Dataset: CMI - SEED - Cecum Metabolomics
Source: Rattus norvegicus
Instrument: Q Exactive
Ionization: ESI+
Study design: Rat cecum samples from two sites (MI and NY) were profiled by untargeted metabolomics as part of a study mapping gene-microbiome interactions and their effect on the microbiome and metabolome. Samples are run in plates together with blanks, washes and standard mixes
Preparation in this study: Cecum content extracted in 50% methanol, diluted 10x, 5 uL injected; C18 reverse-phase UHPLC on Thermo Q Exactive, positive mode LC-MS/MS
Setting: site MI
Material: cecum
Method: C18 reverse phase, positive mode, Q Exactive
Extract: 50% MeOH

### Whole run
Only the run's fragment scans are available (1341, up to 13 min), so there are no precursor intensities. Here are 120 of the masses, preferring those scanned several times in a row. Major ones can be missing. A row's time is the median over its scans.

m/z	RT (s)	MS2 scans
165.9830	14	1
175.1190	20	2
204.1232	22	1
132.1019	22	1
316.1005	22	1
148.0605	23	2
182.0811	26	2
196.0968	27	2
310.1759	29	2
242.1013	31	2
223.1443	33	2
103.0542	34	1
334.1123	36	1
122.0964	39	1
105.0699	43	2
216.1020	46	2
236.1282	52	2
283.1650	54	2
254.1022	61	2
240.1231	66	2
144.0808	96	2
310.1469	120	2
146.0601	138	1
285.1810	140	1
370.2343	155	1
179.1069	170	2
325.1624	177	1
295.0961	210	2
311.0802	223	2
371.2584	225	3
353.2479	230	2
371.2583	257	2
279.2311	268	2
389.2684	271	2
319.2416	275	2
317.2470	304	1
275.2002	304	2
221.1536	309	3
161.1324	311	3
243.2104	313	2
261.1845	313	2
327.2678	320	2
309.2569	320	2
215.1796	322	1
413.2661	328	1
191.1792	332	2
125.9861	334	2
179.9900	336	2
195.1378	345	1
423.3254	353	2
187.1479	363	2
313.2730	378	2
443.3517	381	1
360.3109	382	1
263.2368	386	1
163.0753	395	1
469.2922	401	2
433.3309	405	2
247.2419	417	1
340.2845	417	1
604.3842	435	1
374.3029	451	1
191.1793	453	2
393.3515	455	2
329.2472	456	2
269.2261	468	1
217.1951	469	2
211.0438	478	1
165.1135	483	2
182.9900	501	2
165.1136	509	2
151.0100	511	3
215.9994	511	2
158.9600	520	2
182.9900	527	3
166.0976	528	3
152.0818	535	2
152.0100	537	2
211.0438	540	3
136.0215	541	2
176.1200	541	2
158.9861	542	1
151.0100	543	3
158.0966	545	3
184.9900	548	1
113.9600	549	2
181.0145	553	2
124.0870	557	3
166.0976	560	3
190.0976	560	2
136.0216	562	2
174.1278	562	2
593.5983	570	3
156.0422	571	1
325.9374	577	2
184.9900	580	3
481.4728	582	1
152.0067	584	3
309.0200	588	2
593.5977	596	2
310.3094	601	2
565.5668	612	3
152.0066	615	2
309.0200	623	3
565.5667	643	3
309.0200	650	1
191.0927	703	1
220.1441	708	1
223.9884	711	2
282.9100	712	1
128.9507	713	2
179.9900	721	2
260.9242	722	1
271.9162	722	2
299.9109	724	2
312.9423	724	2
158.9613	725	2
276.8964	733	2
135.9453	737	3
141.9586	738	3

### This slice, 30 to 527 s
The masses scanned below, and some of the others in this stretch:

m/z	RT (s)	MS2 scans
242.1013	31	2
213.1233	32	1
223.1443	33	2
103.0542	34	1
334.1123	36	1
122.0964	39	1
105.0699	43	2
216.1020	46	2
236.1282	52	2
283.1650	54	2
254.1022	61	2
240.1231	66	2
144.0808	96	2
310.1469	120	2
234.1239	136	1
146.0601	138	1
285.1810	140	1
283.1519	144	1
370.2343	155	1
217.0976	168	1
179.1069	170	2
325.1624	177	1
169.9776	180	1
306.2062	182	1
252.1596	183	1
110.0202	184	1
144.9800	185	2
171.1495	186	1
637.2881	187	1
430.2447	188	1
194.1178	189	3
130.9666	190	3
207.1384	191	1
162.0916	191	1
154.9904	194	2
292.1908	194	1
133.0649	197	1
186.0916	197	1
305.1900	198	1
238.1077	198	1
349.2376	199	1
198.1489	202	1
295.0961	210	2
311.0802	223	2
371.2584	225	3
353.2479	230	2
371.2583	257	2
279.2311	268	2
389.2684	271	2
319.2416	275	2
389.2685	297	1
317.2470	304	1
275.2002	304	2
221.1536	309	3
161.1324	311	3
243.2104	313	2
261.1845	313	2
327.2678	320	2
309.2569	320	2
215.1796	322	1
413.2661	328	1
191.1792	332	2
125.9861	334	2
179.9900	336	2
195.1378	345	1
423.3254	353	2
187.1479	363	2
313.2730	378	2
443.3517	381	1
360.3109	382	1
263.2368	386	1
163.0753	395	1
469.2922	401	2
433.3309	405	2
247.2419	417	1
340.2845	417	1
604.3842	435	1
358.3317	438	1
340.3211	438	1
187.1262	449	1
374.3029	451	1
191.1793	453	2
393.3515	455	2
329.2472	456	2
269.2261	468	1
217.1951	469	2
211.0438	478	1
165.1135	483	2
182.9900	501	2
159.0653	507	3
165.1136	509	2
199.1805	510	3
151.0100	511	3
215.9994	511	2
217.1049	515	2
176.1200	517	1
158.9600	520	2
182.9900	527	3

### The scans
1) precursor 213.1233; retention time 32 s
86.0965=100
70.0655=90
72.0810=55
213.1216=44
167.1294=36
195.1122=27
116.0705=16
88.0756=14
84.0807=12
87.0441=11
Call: Composition C10H17N2O3+; not identified further.
Annotated peaks:
m/z 213.1216 C10H17N2O3+ precursor
m/z 195.1122 C10H15N2O2+ (loss of H2O)
m/z 116.0705 C5H10NO2+ (loss of C5H7NO)
m/z 88.0756 C4H10NO+ (loss of C6H7NO2)
m/z 87.0441 C4H7O2+ (loss of C6H10N2O)
m/z 86.0965 C5H12N+ (loss of C5H5NO3)
m/z 84.0807 C5H10N+ (loss of C5H7NO3)
m/z 72.0810 C4H10N+ (loss of C6H7NO3)
m/z 70.0655 C4H8N+ (loss of C6H9NO3)

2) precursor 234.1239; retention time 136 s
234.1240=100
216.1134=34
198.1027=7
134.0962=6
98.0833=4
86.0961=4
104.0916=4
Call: Ion C12H16N3O2+, likely [M+H]+ of C12H15N3O2; structure open.
Annotated peaks:
m/z 234.1240 C12H16N3O2+ precursor
m/z 216.1134 C12H14N3O+ (loss of H2O)
m/z 198.1027 C12H12N3+ (loss of 2 H2O)
m/z 134.0962 C9H12N+ (loss of C3H4N2O2)
m/z 86.0961 C5H12N+ (loss of C7H4N2O2)

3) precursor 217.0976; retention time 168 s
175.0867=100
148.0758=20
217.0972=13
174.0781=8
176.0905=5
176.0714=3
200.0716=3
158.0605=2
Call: Ion C12H13N2O2+; neutral C12H12N2O2, RDBE 8; structure open.
Annotated peaks:
m/z 217.0972 C12H13N2O2+ precursor
m/z 175.0867 C10H11N2O+ (loss of C2H2O)
m/z 148.0758 C9H10NO+ (loss of C3H3NO)

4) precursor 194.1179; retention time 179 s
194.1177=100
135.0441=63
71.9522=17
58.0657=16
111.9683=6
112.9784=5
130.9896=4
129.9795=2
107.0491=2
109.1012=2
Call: Ion C11H16NO2+, likely [M]+ of C11H16NO2; structure open.
Candidates for C11H16NO2 [M]+, with the chance of each:
(4-carboxyphenyl)methyl-trimethylazanium, C[N+](C)(C)Cc1ccc(C(=O)O)cc1, p=48%
(3-carboxyphenyl)methyl-trimethylazanium, C[N+](C)(C)Cc1cccc(C(=O)O)c1, p=3%
none of these, p=49%
Annotated peaks:
m/z 194.1177 C11H16NO2+ precursor
m/z 135.0441 C8H7O2+ (loss of C3H9N)
m/z 58.0657 C3H8N+ (loss of C8H8O2)

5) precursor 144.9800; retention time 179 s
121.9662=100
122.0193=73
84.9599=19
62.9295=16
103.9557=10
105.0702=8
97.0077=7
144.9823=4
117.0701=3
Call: Reads as inorganic or metal-containing ion.

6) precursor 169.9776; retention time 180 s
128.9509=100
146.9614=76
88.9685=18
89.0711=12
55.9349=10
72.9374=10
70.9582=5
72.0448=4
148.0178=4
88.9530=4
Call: Reads as inorganic or metal-containing ion.

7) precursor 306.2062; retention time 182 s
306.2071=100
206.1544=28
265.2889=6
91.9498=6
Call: Ion C18H28NO3+, likely [M+H]+ of C18H27NO3; structure open.
Annotated peaks:
m/z 306.2071 C18H28NO3+ precursor
m/z 206.1544 C13H20NO+ (loss of C5H8O2)

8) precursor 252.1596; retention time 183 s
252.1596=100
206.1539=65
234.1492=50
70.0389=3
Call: Ion C14H22NO3+, likely [M+H]+ of C14H21NO3; structure open.
Candidates for C14H21NO3 [M+H]+, with the chance of each:
CCN1C(=O)C2C3CC4C(OC1(C(C)C)C42)C3O, p=11%
CCCCN1CCC2C=CCC(C(=O)O)C2C1=O, p=4%
none of these, p=85%
Annotated peaks:
m/z 252.1596 C14H22NO3+ precursor
m/z 234.1492 C14H20NO2+ (loss of H2O)
m/z 206.1539 C13H20NO+ (loss of CH2O2)

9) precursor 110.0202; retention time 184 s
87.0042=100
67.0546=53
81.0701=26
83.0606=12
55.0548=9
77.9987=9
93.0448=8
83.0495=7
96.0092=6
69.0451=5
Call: Reads as inorganic or metal-containing ion. A better scan would help confirm this.

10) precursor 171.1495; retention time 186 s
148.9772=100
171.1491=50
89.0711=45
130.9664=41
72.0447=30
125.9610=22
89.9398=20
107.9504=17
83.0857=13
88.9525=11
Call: Tentative composition C9H19N2O+. Some main peaks are unassigned, so the spectrum may be mixed.

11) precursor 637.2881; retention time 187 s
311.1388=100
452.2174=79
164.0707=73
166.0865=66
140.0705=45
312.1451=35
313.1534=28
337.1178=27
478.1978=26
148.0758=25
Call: Tentative composition C33H41N4O9+. A better scan would help confirm this.
Annotated peaks:
m/z 478.1978 C26H28N3O6+ (loss of C7H13NO3)
m/z 452.2174 C25H30N3O5+ (loss of C8H11NO4)
m/z 337.1178 C19H17N2O4+
m/z 312.1451 C15H22NO6+
m/z 311.1388 C18H19N2O3+
m/z 166.0865 C9H12NO2+
m/z 164.0707 C9H10NO2+
m/z 148.0758 C9H10NO+
m/z 140.0705 C7H10NO2+

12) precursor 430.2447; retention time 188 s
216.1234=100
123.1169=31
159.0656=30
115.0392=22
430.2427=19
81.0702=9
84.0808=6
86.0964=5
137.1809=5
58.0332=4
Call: [M+H]+ of C21H35NO8, probably COC(=O)CCC(=O)OCCN1C(C)(C)CC(OC(=O)CCC(=O)OC)CC1(C)C. Likely class: Carboxylic acids and derivatives.
Candidates for C21H35NO8 [M+H]+, with the chance of each:
COC(=O)CCC(=O)OCCN1C(C)(C)CC(OC(=O)CCC(=O)OC)CC1(C)C, p=76%
none of these, p=24%
Annotated peaks:
m/z 430.2427 C21H36NO8+ precursor
m/z 216.1234 C10H18NO4+
m/z 159.0656 C7H11O4+ from *CCOC(=O)CCC(=O)OC
m/z 123.1169 C9H15+
m/z 115.0392 C5H7O3+ from *C(=O)CCC(=O)OC
m/z 86.0964 C5H12N+
m/z 84.0808 C5H10N+ tetrahydropyridinium (piperidine type)
m/z 81.0702 C6H9+

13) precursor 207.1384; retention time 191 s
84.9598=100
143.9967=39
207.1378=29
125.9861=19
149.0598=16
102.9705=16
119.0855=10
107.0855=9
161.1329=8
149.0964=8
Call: Tentative composition C13H19O2+. A better scan would help confirm this. Some main peaks are unassigned, so the spectrum may be mixed.

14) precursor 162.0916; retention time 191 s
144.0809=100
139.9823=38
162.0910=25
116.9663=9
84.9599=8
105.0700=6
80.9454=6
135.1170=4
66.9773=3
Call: [M+H]+ of C10H11NO, probably Indole-3-ethanol, OCCc1c[nH]c2ccccc12. Likely class: Indoles and derivatives.
Candidates for C10H11NO [M+H]+, with the chance of each:
Indole-3-ethanol, OCCc1c[nH]c2ccccc12, p=72%
none of these, p=28%
Annotated peaks:
m/z 162.0910 C10H12NO+ precursor
m/z 144.0809 C10H10N+ (loss of H2O)
m/z 105.0700 C8H9+ (loss of C2H3NO)

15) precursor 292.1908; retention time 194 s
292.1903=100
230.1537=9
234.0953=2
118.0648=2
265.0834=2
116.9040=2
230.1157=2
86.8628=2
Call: Ion C17H26NO3+, likely [M+H]+ of C17H25NO3; structure open.
Candidates for C17H25NO3 [M+H]+, with the chance of each:
1-hexyl-3-hydroxy-3-[(2R)-2-hydroxypropyl]indol-2-one, CCCCCCN1C(=O)C(O)(CC(C)O)c2ccccc21, p=18%
none of these, p=82%
Annotated peaks:
m/z 292.1903 C17H26NO3+ precursor
m/z 230.1537 C15H20NO+ (loss of C2H6O2)
m/z 118.0648 C8H8N+ (loss of C9H18O3)

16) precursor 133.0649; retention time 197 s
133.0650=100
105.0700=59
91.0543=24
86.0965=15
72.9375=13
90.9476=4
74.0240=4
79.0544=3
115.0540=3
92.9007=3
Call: Mass differences fit CO to 105.0700, C2H2O to 91.0543. Small ions: 115.0540 C9H7+, 105.0700 C8H9+, 91.0543 C7H7+, 86.0965 C5H12N+, 79.0544 C6H7+. Commonly read as 91.0543 (benzyl or tropylium), 86.0965 (leucine or isoleucine immonium), though other structures fit. No formula scored well. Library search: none.

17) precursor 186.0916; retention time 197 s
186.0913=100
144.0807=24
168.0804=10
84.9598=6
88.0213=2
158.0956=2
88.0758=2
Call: Ion C12H12NO+, likely [M+H]+ of C12H11NO; structure open.
Candidates for C12H11NO [M+H]+, with the chance of each:
N-acetyl-2-naphthylamine, CC(=O)Nc1ccc2ccccc2c1, p=6%
N-naphthalen-1-ylacetamide, CC(=O)Nc1cccc2ccccc12, p=5%
none of these, p=89%
Annotated peaks:
m/z 186.0913 C12H12NO+ precursor
m/z 168.0804 C12H10N+ (loss of H2O)
m/z 158.0956 C11H12N+ (loss of CO)
m/z 144.0807 C10H10N+ (loss of C2H2O)

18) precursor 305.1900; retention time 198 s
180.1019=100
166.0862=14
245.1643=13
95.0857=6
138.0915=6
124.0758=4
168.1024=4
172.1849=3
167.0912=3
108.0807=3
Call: Small ions: 95.0857 C7H11+. No formula scored well. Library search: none.

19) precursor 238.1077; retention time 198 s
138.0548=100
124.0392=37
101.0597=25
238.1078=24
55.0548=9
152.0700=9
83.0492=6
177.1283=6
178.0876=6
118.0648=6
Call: Ion C12H16NO4+, likely [M]+ of C12H16NO4; structure open.
Candidates for C12H16NO4 [M]+, with the chance of each:
COC(=O)c1ccc[n+](CCCCC(=O)O)c1 (in silico), p=19%
COC(=O)c1cccc[n+]1CCCCC(=O)O (in silico), p=4%
none of these, p=77%
Annotated peaks:
m/z 238.1078 C12H16NO4+ precursor
m/z 152.0700 C8H10NO2+ (loss of C4H6O2)
m/z 138.0548 C7H8NO2+ (loss of C5H8O2)
m/z 124.0392 C6H6NO2+ (loss of C6H10O2)
m/z 118.0648 C8H8N+ (loss of C4H8O4)
m/z 101.0597 C5H9O2+ (loss of C7H7NO2)
m/z 83.0492 C5H7O+ (loss of C7H9NO3)
m/z 55.0548 C4H7+ (loss of C8H9NO4)

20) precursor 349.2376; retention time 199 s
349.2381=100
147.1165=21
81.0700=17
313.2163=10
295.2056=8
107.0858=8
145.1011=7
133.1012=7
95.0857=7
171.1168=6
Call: Tentatively Alfadolone, CC12CC(=O)C3C(CCC4CC(O)CCC43C)C1CCC2C(=O)CO (C21H32O4, [M+H]+). Likely class: Steroids and steroid derivatives.
Candidates for C21H32O4 [M+H]+, with the chance of each:
Alfadolone, CC12CC(=O)C3C(CCC4CC(O)CCC43C)C1CCC2C(=O)CO, p=63%
CC(=O)C1(O)CCC2C3CCC4CC(O)CCC4(C)C3C(=O)CC21C, p=5%
CC12CCC(O)CC1CCC1C2CCC2(C)C1CC1OC12C(=O)CO, p=4%
none of these, p=28%
Annotated peaks:
m/z 349.2381 C21H33O4+ precursor
m/z 313.2163 C21H29O2+ (loss of 2 H2O)
m/z 295.2056 C21H27O+ (loss of 3 H2O)
m/z 171.1168 C13H15+ (loss of C8H18O4)
m/z 147.1165 C11H15+
m/z 145.1011 C11H13+
m/z 133.1012 C10H13+
m/z 107.0858 C8H11+
m/z 95.0857 C7H11+
m/z 81.0700 C6H9+

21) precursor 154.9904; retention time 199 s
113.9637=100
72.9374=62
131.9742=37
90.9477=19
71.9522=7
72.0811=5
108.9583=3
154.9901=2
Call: Reads as inorganic or metal-containing ion.

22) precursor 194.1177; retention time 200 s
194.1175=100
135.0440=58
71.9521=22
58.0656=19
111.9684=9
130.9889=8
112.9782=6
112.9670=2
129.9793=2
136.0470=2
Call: Ion C11H16NO2+, likely [M]+ of C11H16NO2; structure open.
Candidates for C11H16NO2 [M]+, with the chance of each:
(4-carboxyphenyl)methyl-trimethylazanium, C[N+](C)(C)Cc1ccc(C(=O)O)cc1, p=48%
(3-carboxyphenyl)methyl-trimethylazanium, C[N+](C)(C)Cc1cccc(C(=O)O)c1, p=3%
none of these, p=49%
Annotated peaks:
m/z 194.1175 C11H16NO2+ precursor
m/z 135.0440 C8H7O2+ (loss of C3H9N)
m/z 58.0656 C3H8N+ (loss of C8H8O2)

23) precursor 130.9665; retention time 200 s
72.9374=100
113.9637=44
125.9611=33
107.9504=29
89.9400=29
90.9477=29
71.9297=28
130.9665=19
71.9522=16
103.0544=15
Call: Reads as inorganic or metal-containing ion.

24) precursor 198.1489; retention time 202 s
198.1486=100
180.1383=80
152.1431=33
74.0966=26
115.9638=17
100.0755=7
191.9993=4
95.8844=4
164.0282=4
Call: Composition C11H20NO2+; not identified further.
Annotated peaks:
m/z 198.1486 C11H20NO2+ precursor
m/z 180.1383 C11H18NO+ (loss of H2O)
m/z 152.1431 C10H18N+ (loss of CH2O2)
m/z 100.0755 C5H10NO+ (loss of C6H10O)
m/z 74.0966 C4H12N+ (loss of C7H8O2)

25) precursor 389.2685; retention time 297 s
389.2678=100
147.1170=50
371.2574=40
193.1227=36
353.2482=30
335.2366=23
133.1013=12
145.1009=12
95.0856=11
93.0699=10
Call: Level 3: related to the [M+H-H2O]+ ion of Deoxycholic acid, CC(CCC(=O)O)C1CCC2C3CCC4CC(O)CCC4(C)C3CC(O)C12C, with +O -H2 (+13.9793 Da). Ion formula C24H37O4+. The scaffold is a hypothesis.
Annotated peaks:
m/z 389.2678 C24H37O4+ precursor
m/z 371.2574 C24H35O3+ (loss of H2O)
m/z 353.2482 C24H33O2+ (loss of 2 H2O)
m/z 335.2366 C24H31O+ (loss of 3 H2O)
m/z 193.1227 C12H17O2+ (loss of C12H20O2)
m/z 147.1170 C11H15+
m/z 145.1009 C11H13+
m/z 133.1013 C10H13+
m/z 95.0856 C7H11+
m/z 93.0699 C7H9+

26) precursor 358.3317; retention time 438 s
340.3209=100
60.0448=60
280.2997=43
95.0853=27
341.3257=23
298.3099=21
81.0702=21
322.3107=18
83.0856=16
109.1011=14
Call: Lipid Cer 21:0;O2 (C21H43NO3, [M+H]+); chains and positions are not fixed.
Annotated peaks:
m/z 340.3209 C21H42NO2+ (loss of H2O)
m/z 322.3107 C21H40NO+ (loss of 2 H2O)
m/z 298.3099 C19H40NO+ (loss of C2H4O2)
m/z 280.2997 C19H38N+ (loss of C2H6O3)
m/z 109.1011 C8H13+
m/z 95.0853 C7H11+
m/z 83.0856 C6H11+
m/z 81.0702 C6H9+
m/z 60.0448 C2H6NO+

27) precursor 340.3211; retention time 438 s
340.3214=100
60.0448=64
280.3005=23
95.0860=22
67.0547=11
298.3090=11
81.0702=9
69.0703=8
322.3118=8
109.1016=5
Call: Appears at about the same time as scan 26, and the two masses fit one molecule, C21H43NO3, as [M+H]+ there and [M+H-H2O]+ here. The ion is then C21H42NO2+.
Annotated peaks:
m/z 340.3214 C21H42NO2+ precursor
m/z 280.3005 C19H38N+ (loss of C2H4O2)
m/z 109.1016 C8H13+
m/z 95.0860 C7H11+
m/z 81.0702 C6H9+
m/z 69.0703 C5H9+
m/z 67.0547 C5H7+
m/z 60.0448 C2H6NO+

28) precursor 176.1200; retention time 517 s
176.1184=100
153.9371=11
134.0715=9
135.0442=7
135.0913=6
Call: Tentative composition C10H14N3+.

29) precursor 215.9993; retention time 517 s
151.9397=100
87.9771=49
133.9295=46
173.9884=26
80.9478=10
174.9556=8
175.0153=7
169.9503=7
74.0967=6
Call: Reads as inorganic or metal-containing ion.

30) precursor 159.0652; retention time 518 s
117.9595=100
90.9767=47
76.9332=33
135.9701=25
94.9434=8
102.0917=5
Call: Reads as inorganic or metal-containing ion.

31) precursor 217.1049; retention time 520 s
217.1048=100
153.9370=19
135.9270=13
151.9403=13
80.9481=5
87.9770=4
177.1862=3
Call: Reads as inorganic or metal-containing ion.

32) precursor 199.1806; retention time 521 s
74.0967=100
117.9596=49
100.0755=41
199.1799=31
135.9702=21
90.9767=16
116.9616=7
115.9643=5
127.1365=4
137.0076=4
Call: Ion C11H23N2O+, likely [M+H]+ of C11H22N2O; structure open. Likely class: Organic carbonic acids and derivatives.
Candidates for C11H22N2O [M+H]+, with the chance of each:
3-cyclohexyl-1,1-diethylurea, CCN(CC)C(=O)NC1CCCCC1, p=49%
none of these, p=51%
Annotated peaks:
m/z 199.1799 C11H23N2O+ precursor
m/z 100.0755 C5H10NO+ (loss of C6H13N)
m/z 74.0967 C4H12N+ (loss of C7H11NO)

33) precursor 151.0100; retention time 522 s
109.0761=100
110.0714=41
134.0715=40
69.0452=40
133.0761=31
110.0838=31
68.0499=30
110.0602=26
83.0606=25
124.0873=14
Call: No formula scored well. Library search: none.

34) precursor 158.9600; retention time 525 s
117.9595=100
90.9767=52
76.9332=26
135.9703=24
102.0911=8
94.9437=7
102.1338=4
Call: Reads as inorganic or metal-containing ion.

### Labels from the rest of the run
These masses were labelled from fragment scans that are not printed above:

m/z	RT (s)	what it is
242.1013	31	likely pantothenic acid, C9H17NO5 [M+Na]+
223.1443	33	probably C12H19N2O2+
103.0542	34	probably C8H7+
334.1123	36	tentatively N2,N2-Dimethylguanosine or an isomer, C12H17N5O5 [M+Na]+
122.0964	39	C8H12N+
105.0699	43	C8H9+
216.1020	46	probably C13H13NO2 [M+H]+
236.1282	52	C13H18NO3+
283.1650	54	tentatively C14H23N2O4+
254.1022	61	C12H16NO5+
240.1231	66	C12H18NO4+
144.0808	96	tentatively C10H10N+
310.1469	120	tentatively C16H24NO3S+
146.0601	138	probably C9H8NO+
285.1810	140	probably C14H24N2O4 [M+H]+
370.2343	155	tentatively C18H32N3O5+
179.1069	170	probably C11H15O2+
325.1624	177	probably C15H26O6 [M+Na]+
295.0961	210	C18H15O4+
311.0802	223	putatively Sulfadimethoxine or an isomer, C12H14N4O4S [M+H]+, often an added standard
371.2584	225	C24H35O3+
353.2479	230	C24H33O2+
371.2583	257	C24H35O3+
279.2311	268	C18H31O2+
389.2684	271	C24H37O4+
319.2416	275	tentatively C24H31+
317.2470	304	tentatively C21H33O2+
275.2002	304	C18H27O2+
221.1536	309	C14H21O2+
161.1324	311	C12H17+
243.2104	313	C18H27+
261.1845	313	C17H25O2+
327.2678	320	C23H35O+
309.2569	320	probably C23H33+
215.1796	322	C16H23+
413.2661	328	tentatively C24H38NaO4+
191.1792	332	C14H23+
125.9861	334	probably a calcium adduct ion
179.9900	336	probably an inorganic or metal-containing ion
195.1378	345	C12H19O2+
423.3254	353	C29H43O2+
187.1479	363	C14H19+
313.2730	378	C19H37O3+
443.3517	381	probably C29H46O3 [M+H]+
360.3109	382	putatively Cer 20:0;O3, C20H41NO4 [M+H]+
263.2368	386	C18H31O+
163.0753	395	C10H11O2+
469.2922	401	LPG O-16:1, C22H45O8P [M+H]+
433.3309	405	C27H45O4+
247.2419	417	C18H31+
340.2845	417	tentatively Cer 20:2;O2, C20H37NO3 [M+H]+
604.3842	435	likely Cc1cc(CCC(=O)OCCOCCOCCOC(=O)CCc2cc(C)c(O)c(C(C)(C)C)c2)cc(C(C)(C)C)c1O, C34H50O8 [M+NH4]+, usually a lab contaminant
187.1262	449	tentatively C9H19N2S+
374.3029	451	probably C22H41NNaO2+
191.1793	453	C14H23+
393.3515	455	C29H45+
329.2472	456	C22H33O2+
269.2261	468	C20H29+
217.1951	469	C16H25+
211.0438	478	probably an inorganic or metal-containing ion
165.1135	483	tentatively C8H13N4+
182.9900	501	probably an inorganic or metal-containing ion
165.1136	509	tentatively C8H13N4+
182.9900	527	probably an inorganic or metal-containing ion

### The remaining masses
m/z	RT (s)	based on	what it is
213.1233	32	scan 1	C10H17N2O3+
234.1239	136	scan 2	probably C12H15N3O2 [M+H]+
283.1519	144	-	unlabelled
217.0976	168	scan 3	C12H13N2O2+
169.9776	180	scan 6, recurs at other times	probably an inorganic or metal-containing ion (perhaps background, or a peak's tail)
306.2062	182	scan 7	probably C18H27NO3 [M+H]+
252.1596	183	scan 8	probably C14H21NO3 [M+H]+
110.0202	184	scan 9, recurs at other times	probably an inorganic or metal-containing ion (perhaps background, or a peak's tail)
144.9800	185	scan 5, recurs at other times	probably an inorganic or metal-containing ion (perhaps background, or a peak's tail)
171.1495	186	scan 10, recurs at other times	tentatively C9H19N2O+ (the spectrum may be mixed) (perhaps background, or a peak's tail)
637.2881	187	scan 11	tentatively C33H41N4O9+
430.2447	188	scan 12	likely COC(=O)CCC(=O)OCCN1C(C)(C)CC(OC(=O)CCC(=O)OC)CC1(C)C, C21H35NO8 [M+H]+, usually a lab contaminant
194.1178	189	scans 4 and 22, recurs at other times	probably C11H16NO2 [M]+ (perhaps background, or a peak's tail)
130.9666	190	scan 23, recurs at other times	probably an inorganic or metal-containing ion (perhaps background, or a peak's tail)
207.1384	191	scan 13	tentatively C13H19O2+ (the spectrum may be mixed)
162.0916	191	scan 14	likely Indole-3-ethanol, C10H11NO [M+H]+
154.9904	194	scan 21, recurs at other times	probably an inorganic or metal-containing ion (perhaps background, or a peak's tail)
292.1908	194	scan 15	probably C17H25NO3 [M+H]+
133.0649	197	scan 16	unlabelled
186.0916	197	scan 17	probably C12H11NO [M+H]+
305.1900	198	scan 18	unlabelled
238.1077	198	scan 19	probably C12H16NO4 [M]+
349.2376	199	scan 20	tentatively Alfadolone, C21H32O4 [M+H]+
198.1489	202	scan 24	C11H20NO2+
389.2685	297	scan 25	C24H37O4+
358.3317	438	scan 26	Cer 21:0;O2, C21H43NO3 [M+H]+
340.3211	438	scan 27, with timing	probably [M+H-H2O]+ of the molecule that gives 358.3317 (Cer 21:0;O2)
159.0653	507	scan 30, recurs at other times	probably an inorganic or metal-containing ion (perhaps background, or a peak's tail)
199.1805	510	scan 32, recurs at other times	probably C11H22N2O [M+H]+ (perhaps background, or a peak's tail)
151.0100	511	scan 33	unlabelled
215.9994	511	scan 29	probably an inorganic or metal-containing ion
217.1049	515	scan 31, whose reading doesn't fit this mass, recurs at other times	unlabelled (perhaps background, or a peak's tail)
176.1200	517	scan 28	tentatively C10H14N3+
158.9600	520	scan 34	probably an inorganic or metal-containing ion

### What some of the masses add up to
- At 438 s, 2 masses probably come from one molecule, Cer 21:0;O2 (C21H43NO3): 358.3317 [M+H]+ and 340.3211 [M+H-H2O]+.